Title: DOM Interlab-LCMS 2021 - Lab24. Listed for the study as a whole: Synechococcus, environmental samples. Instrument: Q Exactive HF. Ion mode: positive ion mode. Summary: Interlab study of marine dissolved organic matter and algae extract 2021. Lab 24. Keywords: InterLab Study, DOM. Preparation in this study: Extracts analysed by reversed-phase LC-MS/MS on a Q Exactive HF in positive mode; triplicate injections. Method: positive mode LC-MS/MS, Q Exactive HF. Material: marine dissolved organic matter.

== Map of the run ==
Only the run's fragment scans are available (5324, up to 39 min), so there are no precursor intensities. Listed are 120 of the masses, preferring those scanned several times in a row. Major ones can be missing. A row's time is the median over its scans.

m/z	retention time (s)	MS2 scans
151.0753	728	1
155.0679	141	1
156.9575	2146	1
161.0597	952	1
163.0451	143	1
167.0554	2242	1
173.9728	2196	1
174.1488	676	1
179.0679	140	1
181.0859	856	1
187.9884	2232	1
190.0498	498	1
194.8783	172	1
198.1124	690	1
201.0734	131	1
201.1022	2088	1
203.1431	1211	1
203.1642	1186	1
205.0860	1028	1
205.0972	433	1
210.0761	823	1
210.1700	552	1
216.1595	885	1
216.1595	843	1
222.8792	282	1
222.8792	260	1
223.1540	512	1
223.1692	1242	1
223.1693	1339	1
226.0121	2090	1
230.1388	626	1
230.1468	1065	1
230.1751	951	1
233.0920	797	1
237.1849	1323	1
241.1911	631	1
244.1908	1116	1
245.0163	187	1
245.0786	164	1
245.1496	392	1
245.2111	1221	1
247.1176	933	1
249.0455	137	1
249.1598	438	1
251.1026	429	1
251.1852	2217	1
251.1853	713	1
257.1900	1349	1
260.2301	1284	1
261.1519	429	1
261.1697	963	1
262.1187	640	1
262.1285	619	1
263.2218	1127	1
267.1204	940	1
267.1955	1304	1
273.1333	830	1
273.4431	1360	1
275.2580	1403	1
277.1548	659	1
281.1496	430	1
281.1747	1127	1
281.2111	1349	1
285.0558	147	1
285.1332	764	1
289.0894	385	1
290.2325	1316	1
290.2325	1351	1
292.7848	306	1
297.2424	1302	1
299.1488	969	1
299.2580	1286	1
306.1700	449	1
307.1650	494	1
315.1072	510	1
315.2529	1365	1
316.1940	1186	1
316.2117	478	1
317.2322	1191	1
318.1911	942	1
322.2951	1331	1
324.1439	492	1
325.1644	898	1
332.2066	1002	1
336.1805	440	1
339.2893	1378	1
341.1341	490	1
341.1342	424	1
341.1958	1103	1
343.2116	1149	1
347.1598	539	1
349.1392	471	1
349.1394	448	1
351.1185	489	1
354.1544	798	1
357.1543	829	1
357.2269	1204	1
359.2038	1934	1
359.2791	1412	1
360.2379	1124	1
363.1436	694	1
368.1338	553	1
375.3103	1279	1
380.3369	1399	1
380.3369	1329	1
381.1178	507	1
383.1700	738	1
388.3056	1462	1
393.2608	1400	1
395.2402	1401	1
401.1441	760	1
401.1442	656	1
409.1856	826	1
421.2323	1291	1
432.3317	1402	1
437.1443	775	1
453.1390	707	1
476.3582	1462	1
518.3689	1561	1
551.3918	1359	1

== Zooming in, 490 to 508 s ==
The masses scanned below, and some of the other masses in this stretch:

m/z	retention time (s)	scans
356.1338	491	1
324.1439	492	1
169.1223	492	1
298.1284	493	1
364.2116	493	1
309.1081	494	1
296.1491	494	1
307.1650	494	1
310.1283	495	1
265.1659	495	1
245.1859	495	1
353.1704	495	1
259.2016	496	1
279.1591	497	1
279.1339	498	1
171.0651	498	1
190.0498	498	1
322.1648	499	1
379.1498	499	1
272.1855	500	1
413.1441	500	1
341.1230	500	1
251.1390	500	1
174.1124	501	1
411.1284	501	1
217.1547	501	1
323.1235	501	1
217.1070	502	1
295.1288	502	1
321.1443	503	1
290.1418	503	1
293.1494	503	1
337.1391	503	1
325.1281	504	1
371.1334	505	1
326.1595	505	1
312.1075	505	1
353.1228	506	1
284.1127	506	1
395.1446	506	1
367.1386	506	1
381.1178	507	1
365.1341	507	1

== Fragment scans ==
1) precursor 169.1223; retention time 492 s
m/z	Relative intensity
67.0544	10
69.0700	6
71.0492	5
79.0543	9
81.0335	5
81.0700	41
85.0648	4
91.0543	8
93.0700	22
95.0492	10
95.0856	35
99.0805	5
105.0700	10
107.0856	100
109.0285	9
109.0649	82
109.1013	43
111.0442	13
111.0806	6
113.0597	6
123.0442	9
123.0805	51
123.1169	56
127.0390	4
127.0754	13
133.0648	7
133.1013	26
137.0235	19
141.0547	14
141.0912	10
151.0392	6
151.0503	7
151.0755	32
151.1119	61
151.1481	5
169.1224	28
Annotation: Composition C10H17O2+; not identified further.
Assigned peaks:
- m/z 67.0544 C5H7+ loss of C5H10O2
- m/z 69.0700 C5H9+ loss of C5H8O2
- m/z 71.0492 C4H7O+ loss of C6H10O
- m/z 79.0543 C6H7+ loss of C4H10O2
- m/z 81.0335 C5H5O+ loss of C5H12O
- m/z 81.0700 C6H9+ loss of C4H8O2
- m/z 91.0543 C7H7+
- m/z 93.0700 C7H9+ loss of C3H8O2
- m/z 95.0492 C6H7O+ loss of C4H10O
- m/z 95.0856 C7H11+ loss of C3H6O2
- m/z 99.0805 C6H11O+ loss of C4H6O
- m/z 105.0700 C8H9+
- m/z 107.0856 C8H11+ loss of C2H6O2
- m/z 109.0649 C7H9O+ loss of C3H8O
- m/z 109.1013 C8H13+ loss of C2H4O2
- m/z 111.0442 C6H7O2+ loss of C4H10
- m/z 111.0806 C7H11O+ loss of C3H6O
- m/z 113.0597 C6H9O2+ loss of C4H8
- m/z 123.0805 C8H11O+ loss of C2H6O
- m/z 123.1169 C9H15+ loss of CH2O2
- m/z 127.0754 C7H11O2+ loss of C3H6
- m/z 133.1013 C10H13+ loss of 2 H2O
- m/z 141.0912 C8H13O2+ loss of C2H4
- m/z 151.1119 C10H15O+ loss of H2O
- m/z 169.1224 C10H17O2+ precursor

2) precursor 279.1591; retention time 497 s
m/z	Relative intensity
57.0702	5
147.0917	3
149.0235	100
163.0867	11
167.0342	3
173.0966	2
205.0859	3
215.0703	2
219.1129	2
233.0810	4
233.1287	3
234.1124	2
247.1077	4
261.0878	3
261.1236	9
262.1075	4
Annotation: C16H23O4+; most likely C16H22O4 as [M+H]+. No structure assigned. Class: Benzene and substituted derivatives.
Structure candidates for C16H22O4 [M+H]+, most likely first:
- Dibutyl phthalate, CCCCOC(=O)c1ccccc1C(=O)OCCCC, p=0.32
- Octyl hydrogen phthalate, CCCCCCCCOC(=O)c1ccccc1C(=O)O, p=0.06
- Diisobutyl phthalate, CC(C)COC(=O)c1ccccc1C(=O)OCC(C)C, p=0.06
- Butyl isobutyl phthalate, CCCCOC(=O)c1ccccc1C(=O)OCC(C)C, p=0.04
- something else, p=0.52
Assigned peaks:
- m/z 57.0702 C4H9+
- m/z 149.0235 C8H5O3+ loss of C8H18O

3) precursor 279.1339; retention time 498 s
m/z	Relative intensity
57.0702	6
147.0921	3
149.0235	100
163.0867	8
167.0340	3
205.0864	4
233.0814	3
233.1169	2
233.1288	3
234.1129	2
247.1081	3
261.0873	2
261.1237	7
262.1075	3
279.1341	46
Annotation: Composition C14H19N2O4+; not identified further.
Assigned peaks:
- m/z 57.0702 C4H9+
- m/z 149.0235 C8H5O3+ loss of C6H14N2O
- m/z 163.0867 C9H11N2O+ loss of C5H8O3
- m/z 261.1237 C14H17N2O3+ loss of H2O
- m/z 279.1341 C14H19N2O4+ precursor

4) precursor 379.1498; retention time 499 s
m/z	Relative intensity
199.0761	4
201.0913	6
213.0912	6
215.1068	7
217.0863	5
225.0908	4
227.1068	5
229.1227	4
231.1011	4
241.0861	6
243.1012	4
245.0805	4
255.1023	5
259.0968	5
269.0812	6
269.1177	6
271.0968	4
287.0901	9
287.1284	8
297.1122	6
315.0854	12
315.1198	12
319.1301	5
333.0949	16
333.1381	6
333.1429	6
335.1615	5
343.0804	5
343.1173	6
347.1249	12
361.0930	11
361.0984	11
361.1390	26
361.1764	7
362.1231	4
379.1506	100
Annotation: Ion formula probably C18H23N2O7+.
Assigned peaks:
- m/z 199.0761 C13H11O2+ loss of C5H12N2O5
- m/z 201.0913 C13H13O2+ loss of C5H10N2O5
- m/z 213.0912 C14H13O2+ loss of C4H10N2O5
- m/z 215.1068 C14H15O2+ loss of C4H8N2O5
- m/z 217.0863 C13H13O3+ loss of C5H10N2O4
- m/z 225.0908 C15H13O2+ loss of C3H10N2O5
- m/z 227.1068 C15H15O2+ loss of C3H8N2O5
- m/z 229.1227 C15H17O2+ loss of C3H6N2O5
- m/z 231.1011 C14H15O3+ loss of C4H8N2O4
- m/z 241.0861 C15H13O3+ loss of C3H10N2O4
- m/z 243.1012 C15H15O3+ loss of C3H8N2O4
- m/z 245.0805 C14H13O4+ loss of C4H10N2O3
- m/z 255.1023 C16H15O3+ loss of C2H8N2O4
- m/z 259.0968 C15H15O4+ loss of C3H8N2O3
- m/z 269.0812 C16H13O4+
- m/z 269.1177 C17H17O3+ loss of CH6N2O4
- m/z 271.0968 C16H15O4+ loss of C2H8N2O3
- m/z 287.1284 C17H19O4+ loss of CH4N2O3
- m/z 315.1198 C13H19N2O7+ loss of C5H4
- m/z 347.1249 C17H19N2O6+ loss of CH4O
- m/z 361.1390 C18H21N2O6+ loss of H2O
- m/z 362.1231 C18H20NO7+ loss of NH3
- m/z 379.1506 C18H23N2O7+ precursor

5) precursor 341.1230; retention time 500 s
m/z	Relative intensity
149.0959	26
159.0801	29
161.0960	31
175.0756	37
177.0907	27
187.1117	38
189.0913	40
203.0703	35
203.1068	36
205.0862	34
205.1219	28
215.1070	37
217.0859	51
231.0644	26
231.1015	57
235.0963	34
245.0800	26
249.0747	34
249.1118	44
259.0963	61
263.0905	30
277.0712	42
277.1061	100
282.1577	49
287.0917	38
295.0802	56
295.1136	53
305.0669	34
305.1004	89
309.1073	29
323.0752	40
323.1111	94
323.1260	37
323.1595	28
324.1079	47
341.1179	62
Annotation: C16H21O8+; most likely C16H20O8 as [M+H]+. No structure assigned.
Assigned peaks:
- m/z 149.0959 C10H13O+ loss of C6H8O7
- m/z 159.0801 C11H11O+ loss of C5H10O7
- m/z 161.0960 C11H13O+ loss of C5H8O7
- m/z 175.0756 C11H11O2+ loss of C5H10O6
- m/z 177.0907 C11H13O2+ loss of C5H8O6
- m/z 187.1117 C13H15O+ loss of C3H6O7
- m/z 189.0913 C12H13O2+ loss of C4H8O6
- m/z 203.0703 C12H11O3+ loss of C4H10O5
- m/z 203.1068 C13H15O2+ loss of C3H6O6
- m/z 205.0862 C12H13O3+ loss of C4H8O5
- m/z 205.1219 C13H17O2+ loss of C3H4O6
- m/z 215.1070 C14H15O2+ loss of C2H6O6
- m/z 217.0859 C13H13O3+ loss of C3H8O5
- m/z 231.0644 C13H11O4+
- m/z 231.1015 C14H15O3+ loss of C2H6O5
- m/z 235.0963 C13H15O4+ loss of C3H6O4
- m/z 245.0800 C14H13O4+
- m/z 249.1118 C14H17O4+ loss of C2H4O4
- m/z 259.0963 C15H15O4+
- m/z 277.0712 C14H13O6+
- m/z 287.0917 C16H15O5+ loss of 3 H2O

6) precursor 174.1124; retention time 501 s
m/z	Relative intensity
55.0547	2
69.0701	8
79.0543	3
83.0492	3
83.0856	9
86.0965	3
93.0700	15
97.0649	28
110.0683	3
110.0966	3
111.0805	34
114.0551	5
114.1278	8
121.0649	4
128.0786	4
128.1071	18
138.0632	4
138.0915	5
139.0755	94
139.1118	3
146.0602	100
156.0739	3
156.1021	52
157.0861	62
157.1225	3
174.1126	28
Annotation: Composition C8H16NO3+; not identified further.
Assigned peaks:
- m/z 69.0701 C5H9+ loss of C3H7NO3
- m/z 83.0856 C6H11+ loss of C2H5NO3
- m/z 93.0700 C7H9+
- m/z 97.0649 C6H9O+ loss of C2H7NO2
- m/z 111.0805 C7H11O+ loss of CH5NO2
- m/z 139.0755 C8H11O2+ loss of H2O + NH3
- m/z 156.1021 C8H14NO2+ loss of H2O
- m/z 157.0861 C8H13O3+ loss of NH3
- m/z 174.1126 C8H16NO3+ precursor

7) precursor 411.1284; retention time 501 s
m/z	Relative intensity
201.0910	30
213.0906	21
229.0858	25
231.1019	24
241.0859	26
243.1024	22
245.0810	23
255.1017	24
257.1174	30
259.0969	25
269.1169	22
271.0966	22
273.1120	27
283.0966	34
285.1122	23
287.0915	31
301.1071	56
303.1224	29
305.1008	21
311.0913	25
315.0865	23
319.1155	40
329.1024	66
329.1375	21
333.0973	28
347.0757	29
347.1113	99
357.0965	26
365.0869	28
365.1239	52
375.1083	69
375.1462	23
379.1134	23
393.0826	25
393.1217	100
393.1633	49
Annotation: C19H23O10+; most likely C19H22O10 as [M+H]+. No structure assigned.
Assigned peaks:
- m/z 201.0910 C13H13O2+
- m/z 213.0906 C14H13O2+ loss of C5H10O8
- m/z 229.0858 C14H13O3+ loss of C5H10O7
- m/z 231.1019 C14H15O3+ loss of C5H8O7
- m/z 241.0859 C15H13O3+ loss of C4H10O7
- m/z 243.1024 C15H15O3+ loss of C4H8O7
- m/z 245.0810 C14H13O4+ loss of C5H10O6
- m/z 255.1017 C16H15O3+ loss of C3H8O7
- m/z 257.1174 C16H17O3+ loss of C3H6O7
- m/z 259.0969 C15H15O4+ loss of C4H8O6
- m/z 269.1169 C17H17O3+ loss of C2H6O7
- m/z 271.0966 C16H15O4+ loss of C3H8O6
- m/z 273.1120 C16H17O4+ loss of C3H6O6
- m/z 283.0966 C17H15O4+
- m/z 285.1122 C17H17O4+ loss of C2H6O6
- m/z 287.0915 C16H15O5+ loss of C3H8O5
- m/z 301.1071 C17H17O5+ loss of C2H6O5
- m/z 303.1224 C17H19O5+ loss of C2H4O5
- m/z 311.0913 C18H15O5+
- m/z 315.0865 C17H15O6+
- m/z 329.1024 C18H17O6+
- m/z 333.0973 C17H17O7+ loss of C2H6O3
- m/z 347.0757 C17H15O8+
- m/z 357.0965 C19H17O7+ loss of 3 H2O
- m/z 365.0869 C17H17O9+ loss of C2H6O
- m/z 365.1239 C18H21O8+ loss of CH2O2
- m/z 375.1083 C19H19O8+ loss of 2 H2O

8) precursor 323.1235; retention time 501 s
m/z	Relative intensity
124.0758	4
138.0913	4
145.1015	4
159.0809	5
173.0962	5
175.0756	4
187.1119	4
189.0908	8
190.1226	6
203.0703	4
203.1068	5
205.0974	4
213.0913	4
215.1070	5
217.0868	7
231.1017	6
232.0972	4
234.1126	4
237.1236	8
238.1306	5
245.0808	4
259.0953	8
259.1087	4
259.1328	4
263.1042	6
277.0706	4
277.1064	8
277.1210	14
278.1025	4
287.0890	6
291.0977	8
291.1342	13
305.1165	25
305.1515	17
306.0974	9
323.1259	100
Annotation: Precursor loses NH3 to 306.0974, CH4O to 291.0977, CH3NO to 278.1025, C3H2O3 to 237.1236. Small ions: 145.1015 C11H13+, 138.0913 C8H12NO+, 124.0758 C7H10NO+.

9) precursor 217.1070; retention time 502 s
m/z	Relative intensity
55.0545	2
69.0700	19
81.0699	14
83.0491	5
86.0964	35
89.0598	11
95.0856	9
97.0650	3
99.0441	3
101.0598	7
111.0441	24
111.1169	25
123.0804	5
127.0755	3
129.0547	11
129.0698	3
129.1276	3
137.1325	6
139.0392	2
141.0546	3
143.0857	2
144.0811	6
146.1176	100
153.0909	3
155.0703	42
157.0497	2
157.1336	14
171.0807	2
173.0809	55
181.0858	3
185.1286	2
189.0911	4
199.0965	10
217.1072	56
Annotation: Small ions: 173.0809 C8H13O4+, 155.0703 C8H11O3+, 144.0811 C10H10N+, 129.0547 C6H9O3+, 111.1169 C8H15+, 111.0441 C6H7O2+, 101.0598 C5H9O2+, 95.0856 C7H11+, 89.0598 C4H9O2+, 86.0964 C5H12N+, 81.0699 C6H9+, 69.0700 C5H9+.

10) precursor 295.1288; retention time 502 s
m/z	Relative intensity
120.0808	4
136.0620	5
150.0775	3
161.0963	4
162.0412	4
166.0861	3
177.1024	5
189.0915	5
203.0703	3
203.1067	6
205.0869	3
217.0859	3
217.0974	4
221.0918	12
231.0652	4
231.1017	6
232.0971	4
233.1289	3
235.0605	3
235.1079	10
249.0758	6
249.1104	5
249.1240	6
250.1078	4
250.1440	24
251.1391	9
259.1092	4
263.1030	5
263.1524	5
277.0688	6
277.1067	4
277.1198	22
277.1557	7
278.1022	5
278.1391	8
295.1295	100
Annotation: Composition C14H19N2O5+; not identified further.
Assigned peaks:
- m/z 120.0808 C8H10N+ loss of C6H9NO5
- m/z 161.0963 C11H13O+ loss of C3H6N2O4
- m/z 166.0861 C9H12NO2+ loss of C5H7NO3
- m/z 177.1024 C10H13N2O+ loss of C4H6O4
- m/z 189.0915 C12H13O2+ loss of C2H6N2O3
- m/z 203.0703 C12H11O3+ loss of C2H8N2O2
- m/z 203.1067 C13H15O2+ loss of CH4N2O3
- m/z 205.0869 C12H13O3+ loss of C2H6N2O2
- m/z 217.0859 C13H13O3+ loss of CH6N2O2
- m/z 217.0974 C12H13N2O2+ loss of C2H6O3
- m/z 221.0918 C11H13N2O3+ loss of C3H6O2
- m/z 231.0652 C13H11O4+
- m/z 232.0971 C13H14NO3+ loss of CH5NO2
- m/z 233.1289 C13H17N2O2+ loss of CH2O3
- m/z 235.0605 C12H11O5+ loss of C2H8N2
- m/z 235.1079 C12H15N2O3+ loss of C2H4O2
- m/z 249.0758 C13H13O5+ loss of CH6N2
- m/z 249.1240 C13H17N2O3+ loss of CH2O2
- m/z 250.1078 C13H16NO4+ loss of CH3NO
- m/z 251.1391 C13H19N2O3+ loss of CO2
- m/z 263.1030 C13H15N2O4+ loss of CH4O
- m/z 278.1022 C14H16NO5+ loss of NH3
- m/z 295.1295 C14H19N2O5+ precursor

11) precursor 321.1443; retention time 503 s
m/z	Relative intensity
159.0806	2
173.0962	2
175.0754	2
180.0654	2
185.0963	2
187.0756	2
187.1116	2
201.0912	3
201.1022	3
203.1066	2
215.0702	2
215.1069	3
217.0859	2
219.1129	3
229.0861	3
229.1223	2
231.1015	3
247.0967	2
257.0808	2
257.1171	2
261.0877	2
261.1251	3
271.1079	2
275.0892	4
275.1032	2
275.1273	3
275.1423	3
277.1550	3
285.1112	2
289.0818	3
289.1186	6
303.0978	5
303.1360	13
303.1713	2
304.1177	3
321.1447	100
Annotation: Composition C16H21N2O5+; not identified further. This scan alone may not settle the call.
Assigned peaks:
- m/z 159.0806 C11H11O+ loss of C5H10N2O4
- m/z 173.0962 C12H13O+ loss of C4H8N2O4
- m/z 175.0754 C11H11O2+ loss of C5H10N2O3
- m/z 180.0654 C9H10NO3+ loss of C7H11NO2
- m/z 185.0963 C13H13O+ loss of C3H8N2O4
- m/z 187.0756 C12H11O2+ loss of C4H10N2O3
- m/z 187.1116 C13H15O+ loss of C3H6N2O4
- m/z 201.0912 C13H13O2+ loss of C3H8N2O3
- m/z 201.1022 C12H13N2O+ loss of C4H8O4
- m/z 203.1066 C13H15O2+ loss of C3H6N2O3
- m/z 215.0702 C13H11O3+ loss of C3H10N2O2
- m/z 215.1069 C14H15O2+ loss of C2H6N2O3
- m/z 217.0859 C13H13O3+ loss of C3H8N2O2
- m/z 219.1129 C12H15N2O2+ loss of C4H6O3
- m/z 229.0861 C14H13O3+ loss of C2H8N2O2
- m/z 229.1223 C15H17O2+ loss of CH4N2O3
- m/z 231.1015 C14H15O3+ loss of C2H6N2O2
- m/z 247.0967 C14H15O4+ loss of C2H6N2O
- m/z 257.0808 C15H13O4+
- m/z 261.0877 C13H13N2O4+ loss of C3H8O
- m/z 271.1079 C15H15N2O3+
- m/z 275.1032 C14H15N2O4+ loss of C2H6O
- m/z 277.1550 C15H21N2O3+ loss of CO2
- m/z 289.1186 C15H17N2O4+ loss of CH4O
- m/z 304.1177 C16H18NO5+ loss of NH3
- m/z 321.1447 C16H21N2O5+ precursor

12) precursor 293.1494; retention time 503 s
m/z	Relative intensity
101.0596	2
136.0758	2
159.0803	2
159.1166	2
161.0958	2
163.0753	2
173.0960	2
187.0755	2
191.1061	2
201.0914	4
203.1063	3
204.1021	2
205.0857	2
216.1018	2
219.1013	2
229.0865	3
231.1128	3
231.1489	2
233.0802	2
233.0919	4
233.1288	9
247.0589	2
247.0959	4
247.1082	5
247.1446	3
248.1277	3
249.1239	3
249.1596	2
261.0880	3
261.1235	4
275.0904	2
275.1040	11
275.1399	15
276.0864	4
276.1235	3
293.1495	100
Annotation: Composition C15H21N2O4+; not identified further.
Assigned peaks:
- m/z 101.0596 C5H9O2+ loss of C10H12N2O2
- m/z 136.0758 C8H10NO+ loss of C7H11NO3
- m/z 159.0803 C11H11O+ loss of C4H10N2O3
- m/z 159.1166 C12H15+ loss of C3H6N2O4
- m/z 161.0958 C11H13O+ loss of C4H8N2O3
- m/z 163.0753 C10H11O2+ loss of C5H10N2O2
- m/z 173.0960 C12H13O+ loss of C3H8N2O3
- m/z 187.0755 C12H11O2+ loss of C3H10N2O2
- m/z 191.1061 C12H15O2+ loss of C3H6N2O2
- m/z 201.0914 C13H13O2+ loss of C2H8N2O2
- m/z 203.1063 C13H15O2+ loss of C2H6N2O2
- m/z 204.1021 C12H14NO2+ loss of C3H7NO2
- m/z 205.0857 C12H13O3+ loss of C3H8N2O
- m/z 216.1018 C13H14NO2+ loss of C2H7NO2
- m/z 219.1013 C13H15O3+ loss of C2H6N2O
- m/z 229.0865 C14H13O3+
- m/z 231.1128 C13H15N2O2+ loss of C2H6O2
- m/z 231.1489 C14H19N2O+ loss of CH2O3
- m/z 233.0802 C13H13O4+ loss of C2H8N2
- m/z 233.0919 C12H13N2O3+ loss of C3H8O
- m/z 233.1288 C13H17N2O2+ loss of C2H4O2
- m/z 247.0959 C14H15O4+ loss of CH6N2
- m/z 247.1082 C13H15N2O3+ loss of C2H6O
- m/z 247.1446 C14H19N2O2+ loss of CH2O2
- m/z 248.1277 C14H18NO3+ loss of CH3NO
- m/z 249.1239 C13H17N2O3+ loss of C2H4O
- m/z 249.1596 C14H21N2O2+ loss of CO2
- m/z 261.1235 C14H17N2O3+ loss of CH4O
- m/z 275.1399 C15H19N2O3+ loss of H2O
- m/z 276.1235 C15H18NO4+ loss of NH3
- m/z 293.1495 C15H21N2O4+ precursor

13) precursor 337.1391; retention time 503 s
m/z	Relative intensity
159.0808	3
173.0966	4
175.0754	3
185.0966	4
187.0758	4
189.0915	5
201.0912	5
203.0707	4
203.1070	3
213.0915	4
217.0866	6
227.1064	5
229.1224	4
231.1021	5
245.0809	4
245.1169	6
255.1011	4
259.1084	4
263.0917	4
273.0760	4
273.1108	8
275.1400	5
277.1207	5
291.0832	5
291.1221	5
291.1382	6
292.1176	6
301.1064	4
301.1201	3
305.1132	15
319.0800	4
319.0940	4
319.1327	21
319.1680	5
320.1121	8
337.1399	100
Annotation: Composition C16H21N2O6+; not identified further. This scan alone may not settle the call.
Assigned peaks:
- m/z 159.0808 C11H11O+ loss of C5H10N2O5
- m/z 173.0966 C12H13O+ loss of C4H8N2O5
- m/z 175.0754 C11H11O2+ loss of C5H10N2O4
- m/z 185.0966 C13H13O+ loss of C3H8N2O5
- m/z 187.0758 C12H11O2+ loss of C4H10N2O4
- m/z 189.0915 C12H13O2+ loss of C4H8N2O4
- m/z 201.0912 C13H13O2+ loss of C3H8N2O4
- m/z 203.0707 C12H11O3+ loss of C4H10N2O3
- m/z 203.1070 C13H15O2+ loss of C3H6N2O4
- m/z 213.0915 C14H13O2+ loss of C2H8N2O4
- m/z 217.0866 C13H13O3+ loss of C3H8N2O3
- m/z 227.1064 C15H15O2+ loss of CH6N2O4
- m/z 229.1224 C15H17O2+ loss of CH4N2O4
- m/z 231.1021 C14H15O3+ loss of C2H6N2O3
- m/z 245.0809 C14H13O4+ loss of C2H8N2O2
- m/z 245.1169 C15H17O3+ loss of CH4N2O3
- m/z 259.1084 C14H15N2O3+ loss of C2H6O3
- m/z 263.0917 C14H15O5+ loss of C2H6N2O
- m/z 273.0760 C15H13O5+
- m/z 275.1400 C15H19N2O3+ loss of CH2O3
- m/z 292.1176 C15H18NO5+ loss of CH3NO
- m/z 305.1132 C15H17N2O5+ loss of CH4O
- m/z 320.1121 C16H18NO6+ loss of NH3
- m/z 337.1399 C16H21N2O6+ precursor

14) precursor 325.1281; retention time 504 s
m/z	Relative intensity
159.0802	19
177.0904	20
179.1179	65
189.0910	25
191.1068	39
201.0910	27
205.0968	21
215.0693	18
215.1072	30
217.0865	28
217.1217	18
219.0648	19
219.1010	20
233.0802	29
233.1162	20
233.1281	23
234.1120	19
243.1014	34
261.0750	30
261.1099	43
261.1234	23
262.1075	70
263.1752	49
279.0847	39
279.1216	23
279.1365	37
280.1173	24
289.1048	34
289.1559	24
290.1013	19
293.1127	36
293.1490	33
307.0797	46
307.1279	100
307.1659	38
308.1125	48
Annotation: C16H21O7+; most likely C16H20O7 as [M+H]+. No structure assigned.

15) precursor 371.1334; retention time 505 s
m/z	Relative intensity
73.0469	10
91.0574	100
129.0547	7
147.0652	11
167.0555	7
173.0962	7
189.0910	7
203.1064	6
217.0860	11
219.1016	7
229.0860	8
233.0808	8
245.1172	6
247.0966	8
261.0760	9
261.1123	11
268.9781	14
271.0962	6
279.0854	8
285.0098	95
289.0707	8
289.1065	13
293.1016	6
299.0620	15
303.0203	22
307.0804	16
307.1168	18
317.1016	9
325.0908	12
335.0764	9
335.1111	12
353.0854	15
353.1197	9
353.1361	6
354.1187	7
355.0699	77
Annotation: Likely siloxane background ion.

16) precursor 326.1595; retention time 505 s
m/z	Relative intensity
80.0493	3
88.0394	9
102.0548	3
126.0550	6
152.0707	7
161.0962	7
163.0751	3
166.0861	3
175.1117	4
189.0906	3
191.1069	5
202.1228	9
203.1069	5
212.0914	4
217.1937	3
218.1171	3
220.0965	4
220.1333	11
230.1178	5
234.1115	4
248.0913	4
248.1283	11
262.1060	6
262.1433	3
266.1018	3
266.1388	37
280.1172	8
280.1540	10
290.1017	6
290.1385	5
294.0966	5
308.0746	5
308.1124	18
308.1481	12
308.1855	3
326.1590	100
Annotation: C16H24NO6+; most likely C16H23NO6 as [M+H]+. No structure assigned. Class: Carboxylic acids and derivatives.
Assigned peaks:
- m/z 80.0493 C5H6N+
- m/z 88.0394 C3H6NO2+
- m/z 102.0548 C4H8NO2+
- m/z 126.0550 C6H8NO2+
- m/z 152.0707 C8H10NO2+ loss of C8H14O4
- m/z 161.0962 C11H13O+ loss of C5H11NO5
- m/z 163.0751 C10H11O2+ loss of C6H13NO4
- m/z 166.0861 C9H12NO2+ loss of C7H12O4
- m/z 175.1117 C12H15O+ loss of C4H9NO5
- m/z 189.0906 C12H13O2+ loss of C4H11NO4
- m/z 191.1069 C12H15O2+ loss of C4H9NO4
- m/z 202.1228 C13H16NO+ loss of C3H8O5
- m/z 203.1069 C13H15O2+ loss of C3H9NO4
- m/z 212.0914 C10H14NO4+ loss of C6H10O2
- m/z 218.1171 C13H16NO2+ loss of C3H8O4
- m/z 220.0965 C12H14NO3+ loss of C4H10O3
- m/z 220.1333 C13H18NO2+ loss of C3H6O4
- m/z 230.1178 C14H16NO2+
- m/z 248.0913 C13H14NO4+
- m/z 248.1283 C14H18NO3+ loss of C2H6O3
- m/z 262.1433 C15H20NO3+ loss of CH2O2 + H2O
- m/z 266.1018 C13H16NO5+ loss of C3H8O
- m/z 266.1388 C14H20NO4+ loss of C2H4O2
- m/z 280.1172 C14H18NO5+ loss of C2H6O
- m/z 280.1540 C15H22NO4+ loss of CH2O2
- m/z 290.1385 C16H20NO4+ loss of 2 H2O
- m/z 326.1590 C16H24NO6+ precursor

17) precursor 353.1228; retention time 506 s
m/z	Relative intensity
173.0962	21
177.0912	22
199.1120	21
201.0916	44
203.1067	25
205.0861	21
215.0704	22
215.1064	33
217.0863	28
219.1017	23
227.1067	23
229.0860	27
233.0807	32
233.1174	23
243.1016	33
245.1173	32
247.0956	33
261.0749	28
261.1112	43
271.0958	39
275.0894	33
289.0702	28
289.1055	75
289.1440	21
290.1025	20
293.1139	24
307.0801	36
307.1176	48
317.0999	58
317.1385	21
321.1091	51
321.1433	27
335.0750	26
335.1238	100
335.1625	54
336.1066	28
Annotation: C17H21O8+; most likely C17H20O8 as [M+H]+. No structure assigned.

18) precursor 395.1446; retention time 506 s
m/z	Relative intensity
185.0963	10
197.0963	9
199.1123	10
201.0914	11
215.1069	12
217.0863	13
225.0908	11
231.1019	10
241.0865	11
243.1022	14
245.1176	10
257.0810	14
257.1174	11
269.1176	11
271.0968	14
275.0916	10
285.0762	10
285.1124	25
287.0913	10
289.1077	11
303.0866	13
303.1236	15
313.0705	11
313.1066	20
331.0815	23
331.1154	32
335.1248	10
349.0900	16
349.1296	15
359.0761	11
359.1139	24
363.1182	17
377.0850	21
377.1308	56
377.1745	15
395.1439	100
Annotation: C18H23N2O8+; most likely C18H22N2O8 as [M+H]+. No structure assigned. This scan alone may not settle the call.
Assigned peaks:
- m/z 185.0963 C13H13O+
- m/z 197.0963 C14H13O+ loss of C4H10N2O7
- m/z 199.1123 C14H15O+ loss of C4H8N2O7
- m/z 201.0914 C13H13O2+ loss of C5H10N2O6
- m/z 215.1069 C14H15O2+ loss of C4H8N2O6
- m/z 217.0863 C13H13O3+ loss of C5H10N2O5
- m/z 225.0908 C15H13O2+ loss of C3H10N2O6
- m/z 231.1019 C14H15O3+ loss of C4H8N2O5
- m/z 241.0865 C15H13O3+ loss of C3H10N2O5
- m/z 243.1022 C15H15O3+ loss of C3H8N2O5
- m/z 245.1176 C15H17O3+ loss of C3H6N2O5
- m/z 257.0810 C15H13O4+ loss of C3H10N2O4
- m/z 257.1174 C16H17O3+ loss of C2H6N2O5
- m/z 269.1176 C17H17O3+ loss of CH6N2O5
- m/z 271.0968 C16H15O4+ loss of C2H8N2O4
- m/z 275.0916 C15H15O5+ loss of C3H8N2O3
- m/z 285.0762 C16H13O5+
- m/z 285.1124 C17H17O4+ loss of CH6N2O4
- m/z 287.0913 C16H15O5+ loss of C2H8N2O3
- m/z 289.1077 C16H17O5+ loss of C2H6N2O3
- m/z 303.0866 C16H15O6+ loss of C2H8N2O2
- m/z 303.1236 C17H19O5+ loss of CH4N2O3
- m/z 313.0705 C17H13O6+
- m/z 331.0815 C17H15O7+
- m/z 335.1248 C16H19N2O6+ loss of C2H4O2
- m/z 363.1182 C17H19N2O7+ loss of CH4O
- m/z 395.1439 C18H23N2O8+ precursor

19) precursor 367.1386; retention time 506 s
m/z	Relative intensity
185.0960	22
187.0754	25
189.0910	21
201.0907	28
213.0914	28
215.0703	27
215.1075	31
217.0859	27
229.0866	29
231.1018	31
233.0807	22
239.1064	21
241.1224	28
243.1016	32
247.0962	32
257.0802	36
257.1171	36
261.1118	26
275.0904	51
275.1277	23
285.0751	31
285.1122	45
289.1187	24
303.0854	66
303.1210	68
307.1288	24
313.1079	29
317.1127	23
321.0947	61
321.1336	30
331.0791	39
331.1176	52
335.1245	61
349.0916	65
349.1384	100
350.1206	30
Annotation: C18H23O8+; most likely C18H22O8 as [M+H]+. No structure assigned.
Structure candidates for C18H22O8 [M+H]+, most likely first:
- CC(O)C1OC(=O)CC2=C1C(O)C1OC(=O)C3(C)C(O)C4OC4C2(C)C13, p=0.06
- CC(O)c1oc(=O)cc2c1CC1OC(=O)C3(C)C(O)C(O)C(O)C2(C)C13 (in silico), p=0.05
- something else, p=0.89
Assigned peaks:
- m/z 185.0960 C13H13O+ loss of C5H10O7
- m/z 187.0754 C12H11O2+ loss of C6H12O6
- m/z 189.0910 C12H13O2+ loss of C6H10O6
- m/z 201.0907 C13H13O2+ loss of C5H10O6
- m/z 213.0914 C14H13O2+ loss of C4H10O6
- m/z 215.0703 C13H11O3+ loss of C5H12O5
- m/z 215.1075 C14H15O2+ loss of C4H8O6
- m/z 217.0859 C13H13O3+ loss of C5H10O5
- m/z 229.0866 C14H13O3+ loss of C4H10O5
- m/z 231.1018 C14H15O3+ loss of C4H8O5
- m/z 233.0807 C13H13O4+ loss of C5H10O4
- m/z 239.1064 C16H15O2+
- m/z 241.1224 C16H17O2+ loss of C2H6O6
- m/z 243.1016 C15H15O3+ loss of C3H8O5
- m/z 247.0962 C14H15O4+ loss of C4H8O4
- m/z 257.0802 C15H13O4+
- m/z 257.1171 C16H17O3+ loss of C2H6O5
- m/z 261.1118 C15H17O4+ loss of C3H6O4
- m/z 275.1277 C16H19O4+ loss of C2H4O4
- m/z 285.0751 C16H13O5+
- m/z 285.1122 C17H17O4+
- m/z 313.1079 C18H17O5+ loss of 3 H2O
- m/z 321.1336 C17H21O6+ loss of CH2O2
- m/z 331.1176 C18H19O6+ loss of 2 H2O

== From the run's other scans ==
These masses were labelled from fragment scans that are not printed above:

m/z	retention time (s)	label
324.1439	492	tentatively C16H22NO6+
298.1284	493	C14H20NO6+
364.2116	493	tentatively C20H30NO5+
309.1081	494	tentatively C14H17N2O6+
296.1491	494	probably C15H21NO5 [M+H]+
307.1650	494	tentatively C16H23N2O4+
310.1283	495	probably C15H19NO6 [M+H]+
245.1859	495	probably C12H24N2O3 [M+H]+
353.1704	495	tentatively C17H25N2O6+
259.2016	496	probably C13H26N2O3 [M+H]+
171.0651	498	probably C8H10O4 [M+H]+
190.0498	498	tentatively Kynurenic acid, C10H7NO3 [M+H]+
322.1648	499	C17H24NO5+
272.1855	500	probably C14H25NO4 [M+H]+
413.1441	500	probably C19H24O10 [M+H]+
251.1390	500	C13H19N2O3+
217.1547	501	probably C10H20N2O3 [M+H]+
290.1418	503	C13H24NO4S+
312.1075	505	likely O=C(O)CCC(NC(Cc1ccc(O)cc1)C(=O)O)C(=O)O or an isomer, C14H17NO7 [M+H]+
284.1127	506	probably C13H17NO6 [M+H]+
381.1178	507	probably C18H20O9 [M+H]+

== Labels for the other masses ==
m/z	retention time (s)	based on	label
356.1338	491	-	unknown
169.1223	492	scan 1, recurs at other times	C10H17O2+ (perhaps background, or a peak's tail)
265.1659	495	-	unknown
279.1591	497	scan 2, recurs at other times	probably C16H22O4 [M+H]+ (perhaps background, or a peak's tail)
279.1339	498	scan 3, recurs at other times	C14H19N2O4+ (perhaps background, or a peak's tail)
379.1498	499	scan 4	tentatively C18H23N2O7+
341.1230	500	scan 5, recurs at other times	probably C16H20O8 [M+H]+ (perhaps background, or a peak's tail)
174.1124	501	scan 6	C8H16NO3+
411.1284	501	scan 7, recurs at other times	probably C19H22O10 [M+H]+ (perhaps background, or a peak's tail)
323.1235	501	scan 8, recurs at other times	unknown (perhaps background, or a peak's tail)
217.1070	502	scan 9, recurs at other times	unknown (perhaps background, or a peak's tail)
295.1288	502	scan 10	C14H19N2O5+
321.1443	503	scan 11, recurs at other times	probably C16H21N2O5+ (perhaps background, or a peak's tail)
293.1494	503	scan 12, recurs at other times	C15H21N2O4+ (perhaps background, or a peak's tail)
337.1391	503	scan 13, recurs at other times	probably C16H21N2O6+ (perhaps background, or a peak's tail)
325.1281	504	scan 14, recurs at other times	probably C16H20O7 [M+H]+ (perhaps background, or a peak's tail)
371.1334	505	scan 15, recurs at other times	probably a siloxane background ion (perhaps background, or a peak's tail)
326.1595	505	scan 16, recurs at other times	probably C16H23NO6 [M+H]+ (perhaps background, or a peak's tail)
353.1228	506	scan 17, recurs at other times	probably C17H20O8 [M+H]+ (perhaps background, or a peak's tail)
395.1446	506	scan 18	probably C18H22N2O8 [M+H]+
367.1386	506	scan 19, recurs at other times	probably C18H22O8 [M+H]+ (perhaps background, or a peak's tail)
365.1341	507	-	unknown